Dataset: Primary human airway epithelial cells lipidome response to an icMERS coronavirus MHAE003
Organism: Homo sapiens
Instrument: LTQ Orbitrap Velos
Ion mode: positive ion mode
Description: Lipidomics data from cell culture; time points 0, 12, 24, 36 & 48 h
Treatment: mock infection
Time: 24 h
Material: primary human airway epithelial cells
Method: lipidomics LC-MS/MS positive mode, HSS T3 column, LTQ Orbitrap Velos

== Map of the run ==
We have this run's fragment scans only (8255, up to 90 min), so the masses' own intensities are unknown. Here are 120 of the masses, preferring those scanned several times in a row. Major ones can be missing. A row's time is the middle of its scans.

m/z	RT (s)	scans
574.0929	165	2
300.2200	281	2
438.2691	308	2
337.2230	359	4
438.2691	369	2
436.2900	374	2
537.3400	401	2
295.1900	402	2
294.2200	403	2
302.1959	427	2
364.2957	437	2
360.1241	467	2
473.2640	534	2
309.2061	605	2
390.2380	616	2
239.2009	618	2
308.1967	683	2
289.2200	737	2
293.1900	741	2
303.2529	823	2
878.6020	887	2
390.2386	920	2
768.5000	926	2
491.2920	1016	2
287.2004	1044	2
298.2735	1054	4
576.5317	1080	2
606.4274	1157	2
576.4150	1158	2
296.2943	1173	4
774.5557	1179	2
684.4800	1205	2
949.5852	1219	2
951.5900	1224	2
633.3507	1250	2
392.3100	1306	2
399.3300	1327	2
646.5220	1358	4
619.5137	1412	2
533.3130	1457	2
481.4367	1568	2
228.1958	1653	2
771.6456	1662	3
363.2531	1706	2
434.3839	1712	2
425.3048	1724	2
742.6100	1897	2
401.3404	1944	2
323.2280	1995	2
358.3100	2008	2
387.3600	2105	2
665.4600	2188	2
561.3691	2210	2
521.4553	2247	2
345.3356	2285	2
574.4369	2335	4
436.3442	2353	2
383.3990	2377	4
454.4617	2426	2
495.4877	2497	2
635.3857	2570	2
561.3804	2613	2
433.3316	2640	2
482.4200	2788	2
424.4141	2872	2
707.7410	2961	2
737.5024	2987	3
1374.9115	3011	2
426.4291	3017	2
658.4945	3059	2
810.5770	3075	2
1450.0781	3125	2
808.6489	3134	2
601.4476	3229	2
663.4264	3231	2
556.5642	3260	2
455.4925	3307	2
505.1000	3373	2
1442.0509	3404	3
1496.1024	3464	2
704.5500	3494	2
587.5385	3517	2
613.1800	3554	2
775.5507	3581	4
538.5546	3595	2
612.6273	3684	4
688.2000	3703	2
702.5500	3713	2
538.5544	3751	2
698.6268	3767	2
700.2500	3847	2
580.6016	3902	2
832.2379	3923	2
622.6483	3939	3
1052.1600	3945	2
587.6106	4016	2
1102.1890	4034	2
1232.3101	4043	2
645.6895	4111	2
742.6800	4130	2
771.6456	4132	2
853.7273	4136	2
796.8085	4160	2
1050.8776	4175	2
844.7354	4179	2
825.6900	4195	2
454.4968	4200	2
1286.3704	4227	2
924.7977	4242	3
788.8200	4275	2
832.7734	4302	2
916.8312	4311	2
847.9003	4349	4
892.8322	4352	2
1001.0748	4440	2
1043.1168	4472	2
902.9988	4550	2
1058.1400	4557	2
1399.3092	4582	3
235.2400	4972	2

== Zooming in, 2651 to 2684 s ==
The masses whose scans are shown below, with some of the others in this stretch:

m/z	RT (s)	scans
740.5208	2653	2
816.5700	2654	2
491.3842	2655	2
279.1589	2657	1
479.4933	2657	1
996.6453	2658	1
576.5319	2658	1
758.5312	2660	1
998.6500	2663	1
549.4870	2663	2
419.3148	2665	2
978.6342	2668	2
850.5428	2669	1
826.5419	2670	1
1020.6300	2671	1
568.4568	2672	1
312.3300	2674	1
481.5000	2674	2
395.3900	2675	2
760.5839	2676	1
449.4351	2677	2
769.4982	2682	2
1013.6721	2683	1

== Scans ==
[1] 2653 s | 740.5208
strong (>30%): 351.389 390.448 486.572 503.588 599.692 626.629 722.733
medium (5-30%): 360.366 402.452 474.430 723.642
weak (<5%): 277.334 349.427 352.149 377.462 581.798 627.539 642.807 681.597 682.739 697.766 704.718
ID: Tentative composition C41H75NO8P+. Some main peaks are unassigned, so the spectrum may be mixed.

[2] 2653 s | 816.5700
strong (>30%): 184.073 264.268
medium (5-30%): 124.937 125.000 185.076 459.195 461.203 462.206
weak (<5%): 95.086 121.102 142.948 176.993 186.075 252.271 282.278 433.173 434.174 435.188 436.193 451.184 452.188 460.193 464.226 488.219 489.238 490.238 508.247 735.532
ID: A weak lead: PC 36:3;O2, C44H82NO10P, [M+H]+. This scan alone may not settle the call.
Fragment ions: 125.000 C2H6O4P+ | 184.073 C5H15NO4P+ | 264.268 C18H34N+ | 282.278 C18H36NO+

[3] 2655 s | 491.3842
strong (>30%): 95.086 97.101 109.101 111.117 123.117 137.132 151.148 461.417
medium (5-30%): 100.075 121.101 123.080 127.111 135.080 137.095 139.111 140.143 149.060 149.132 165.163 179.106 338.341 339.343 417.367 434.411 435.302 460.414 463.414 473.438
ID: Small ions: 165.163 C12H21+, 151.148 C11H19+, 149.132 C11H17+, 140.143 C9H18N+, 137.132 C10H17+, 123.117 C9H15+, 121.101 C9H13+, 111.117 C8H15+, 109.101 C8H13+, 97.101 C7H13+, 95.086 C7H11+. Formula candidates: C29H51N2O4+, score 0.37. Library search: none.

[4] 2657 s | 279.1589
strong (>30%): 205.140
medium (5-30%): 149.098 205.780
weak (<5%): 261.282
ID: Tentative composition C16H23O4+. This scan alone may not settle the call. Some main peaks are unassigned, so the spectrum may be mixed.

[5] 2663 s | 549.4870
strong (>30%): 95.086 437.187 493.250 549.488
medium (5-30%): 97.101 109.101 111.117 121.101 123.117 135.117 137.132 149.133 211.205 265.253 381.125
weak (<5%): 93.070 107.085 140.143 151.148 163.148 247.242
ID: Tentative composition C35H65O4+. Some main peaks are unassigned, so the spectrum may be mixed.

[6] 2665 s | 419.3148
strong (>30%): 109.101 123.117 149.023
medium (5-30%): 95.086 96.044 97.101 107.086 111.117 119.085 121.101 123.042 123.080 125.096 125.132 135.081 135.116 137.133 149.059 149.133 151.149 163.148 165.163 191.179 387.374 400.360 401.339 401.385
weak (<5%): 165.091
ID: Tentative composition C26H43O4+.
Fragment ions: 95.086 C7H11+ | 97.101 C7H13+ | 107.086 C8H11+ | 109.101 C8H13+ | 111.117 C8H15+ | 119.085 C9H11+ | 121.101 C9H13+ | 123.080 C8H11O+ | 123.117 C9H15+ | 125.096 C8H13O+ | 125.132 C9H17+ | 135.081 C9H11O+ | 135.116 C10H15+ | 137.133 C10H17+ | 149.023 C8H5O3+ | 149.059 C9H9O2+ | 149.133 C11H17+ | 151.149 C11H19+ | 163.148 C12H19+ | 165.091 C10H13O2+ | 165.163 C12H21+ | 191.179 C14H23+

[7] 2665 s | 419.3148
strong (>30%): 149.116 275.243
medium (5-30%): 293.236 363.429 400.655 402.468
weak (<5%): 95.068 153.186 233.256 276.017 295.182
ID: Tentative composition C26H43O4+. This scan alone may not settle the call. Some main peaks are unassigned, so the spectrum may be mixed.

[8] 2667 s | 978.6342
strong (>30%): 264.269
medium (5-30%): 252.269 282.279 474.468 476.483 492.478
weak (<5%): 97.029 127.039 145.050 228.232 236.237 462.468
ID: C50H92NO17+; most likely C50H93NO18 as [M+H-H2O]+. No structure assigned. Class: Sphingolipids.
Ranked candidates for C50H93NO18 [M+H-H2O]+: CCCCCCCCCCCCCC=CC(O)C(COC1OC(CO)C(OC2OC(CO)C(OC3OC(CO)C(O)C(O)C3O)C(O)C2O)C(O)C1O)NC(=O)CCCCCCCCCCCCC, p=24% | iGb3Cer d18:1/14:0, CCCCCCCCCCCCCC=CC(O)C(COC1OC(CO)C(OC2OC(CO)C(O)C(OC3OC(CO)C(O)C(O)C3O)C2O)C(O)C1O)NC(=O)CCCCCCCCCCCCC, p=14% | something else, p=62%
Fragment ions: 236.237 C16H30N+ | 252.269 C17H34N+ | 264.269 C18H34N+ | 282.279 C18H36NO+ | 474.468 C32H60NO+ | 476.483 C32H62NO+ | 492.478 C32H62NO2+

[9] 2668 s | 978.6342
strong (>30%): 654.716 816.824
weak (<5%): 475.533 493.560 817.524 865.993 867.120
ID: Ion formula C50H92NO17+; adduct and structure open. This scan alone may not settle the call. Some main peaks are unassigned, so the spectrum may be mixed.

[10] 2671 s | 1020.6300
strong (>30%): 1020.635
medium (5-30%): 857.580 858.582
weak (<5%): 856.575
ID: Tentative composition C50H93NNaO18+. What was isolated is the M+2 isotope of that ion.

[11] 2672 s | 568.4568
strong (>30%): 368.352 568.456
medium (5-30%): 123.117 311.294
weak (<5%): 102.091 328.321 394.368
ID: C33H62NO6+; most likely C33H61NO6 as [M+H]+. No structure assigned.
Ranked candidates for C33H61NO6 [M+H]+: CCCCCCCCCCCCCCCCCC(=O)OCCN1C(C)(C)CC(OC(=O)CCC(=O)O)CC1(C)C (in silico), p=21% | something else, p=79%
Fragment ions: 123.117 C9H15+ | 311.294 C20H39O2+ | 328.321 C20H42NO2+ | 368.352 C23H46NO2+ | 394.368 C25H48NO2+ | 568.456 C33H62NO6+ (precursor)

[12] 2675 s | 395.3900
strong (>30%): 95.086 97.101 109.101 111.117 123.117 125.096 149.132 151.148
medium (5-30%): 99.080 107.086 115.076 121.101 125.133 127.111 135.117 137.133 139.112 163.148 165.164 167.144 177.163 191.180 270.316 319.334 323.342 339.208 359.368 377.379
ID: C26H51O2+; most likely C26H50O2 as [M+H]+. No structure assigned.
Fragment ions: 95.086 C7H11+ | 97.101 C7H13+ | 99.080 C6H11O+ | 107.086 C8H11+ | 109.101 C8H13+ | 111.117 C8H15+ | 115.076 C6H11O2+ | 121.101 C9H13+ | 123.117 C9H15+ | 125.096 C8H13O+ | 125.133 C9H17+ | 127.111 C8H15O+ | 135.117 C10H15+ | 137.133 C10H17+ | 139.112 C9H15O+ | 149.132 C11H17+ | 151.148 C11H19+ | 163.148 C12H19+ | 165.164 C12H21+ | 167.144 C11H19O+ | 177.163 C13H21+ | 191.180 C14H23+ | 359.368 C26H47+ | 377.379 C26H49O+

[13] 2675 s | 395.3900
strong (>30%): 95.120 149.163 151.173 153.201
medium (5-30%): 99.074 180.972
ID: Ion formula C26H51O2+; adduct and structure open. This scan alone may not settle the call. Some main peaks are unassigned, so the spectrum may be mixed.

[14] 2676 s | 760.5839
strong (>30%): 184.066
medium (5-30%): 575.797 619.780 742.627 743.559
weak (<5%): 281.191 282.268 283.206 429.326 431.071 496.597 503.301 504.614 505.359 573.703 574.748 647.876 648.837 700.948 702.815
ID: Tentative composition C42H83NO8P+.

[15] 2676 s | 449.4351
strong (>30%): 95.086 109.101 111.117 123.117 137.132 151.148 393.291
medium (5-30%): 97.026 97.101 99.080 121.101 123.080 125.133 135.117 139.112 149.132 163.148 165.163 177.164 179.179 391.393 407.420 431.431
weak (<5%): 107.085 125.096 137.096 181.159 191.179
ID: C30H57O2+; most likely C30H56O2 as [M+H]+. No structure assigned.
Fragment ions: 95.086 C7H11+ | 97.101 C7H13+ | 99.080 C6H11O+ | 107.085 C8H11+ | 109.101 C8H13+ | 111.117 C8H15+ | 121.101 C9H13+ | 123.080 C8H11O+ | 123.117 C9H15+ | 125.096 C8H13O+ | 125.133 C9H17+ | 135.117 C10H15+ | 137.096 C9H13O+ | 137.132 C10H17+ | 139.112 C9H15O+ | 149.132 C11H17+ | 151.148 C11H19+ | 163.148 C12H19+ | 165.163 C12H21+ | 177.164 C13H21+ | 179.179 C13H23+ | 181.159 C12H21O+ | 191.179 C14H23+ | 391.393 C27H51O+

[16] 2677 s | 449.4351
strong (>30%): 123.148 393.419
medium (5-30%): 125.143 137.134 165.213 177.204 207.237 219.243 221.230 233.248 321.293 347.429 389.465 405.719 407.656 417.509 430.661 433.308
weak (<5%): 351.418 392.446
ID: Tentative composition C30H57O2+. This scan alone may not settle the call.

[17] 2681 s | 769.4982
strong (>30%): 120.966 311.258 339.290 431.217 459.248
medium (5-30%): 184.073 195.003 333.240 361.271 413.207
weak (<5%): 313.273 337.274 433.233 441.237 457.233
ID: Tentative composition C40H75NaO10P+. Class: Glycerophospholipids.
Fragment ions: 195.003 C3H9NaO6P+ | 311.258 C19H35O3+ | 339.290 C21H39O3+

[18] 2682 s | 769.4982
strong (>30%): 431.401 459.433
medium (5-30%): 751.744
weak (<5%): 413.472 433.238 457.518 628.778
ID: Tentative composition C40H75NaO10P+.

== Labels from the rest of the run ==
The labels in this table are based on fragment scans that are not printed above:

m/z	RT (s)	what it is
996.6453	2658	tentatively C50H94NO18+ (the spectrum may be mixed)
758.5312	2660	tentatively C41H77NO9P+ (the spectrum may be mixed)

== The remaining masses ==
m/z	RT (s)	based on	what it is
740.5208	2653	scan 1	tentatively C41H75NO8P+ (the spectrum may be mixed)
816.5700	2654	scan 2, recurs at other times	tentatively PC 36:3;O2, C44H82NO10P [M+H]+ (perhaps background, or a peak's tail)
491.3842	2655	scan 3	unknown
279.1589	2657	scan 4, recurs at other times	tentatively C16H23O4+ (the spectrum may be mixed) (perhaps background, or a peak's tail)
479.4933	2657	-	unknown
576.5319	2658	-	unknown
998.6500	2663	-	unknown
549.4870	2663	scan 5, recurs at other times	tentatively C35H65O4+ (the spectrum may be mixed) (perhaps background, or a peak's tail)
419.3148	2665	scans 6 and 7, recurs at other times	tentatively C26H43O4+ (perhaps background, or a peak's tail)
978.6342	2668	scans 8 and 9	probably C50H93NO18 [M+H-H2O]+
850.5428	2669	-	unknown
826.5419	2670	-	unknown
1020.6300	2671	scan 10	perhaps an isotope peak of C50H93NNaO18+
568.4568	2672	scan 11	probably C33H61NO6 [M+H]+
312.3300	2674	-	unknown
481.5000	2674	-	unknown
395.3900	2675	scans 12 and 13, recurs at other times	probably C26H50O2 [M+H]+ (perhaps background, or a peak's tail)
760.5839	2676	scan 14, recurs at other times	tentatively C42H83NO8P+ (perhaps background, or a peak's tail)
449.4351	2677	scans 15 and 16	probably C30H56O2 [M+H]+
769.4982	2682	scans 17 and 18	tentatively C40H75NaO10P+
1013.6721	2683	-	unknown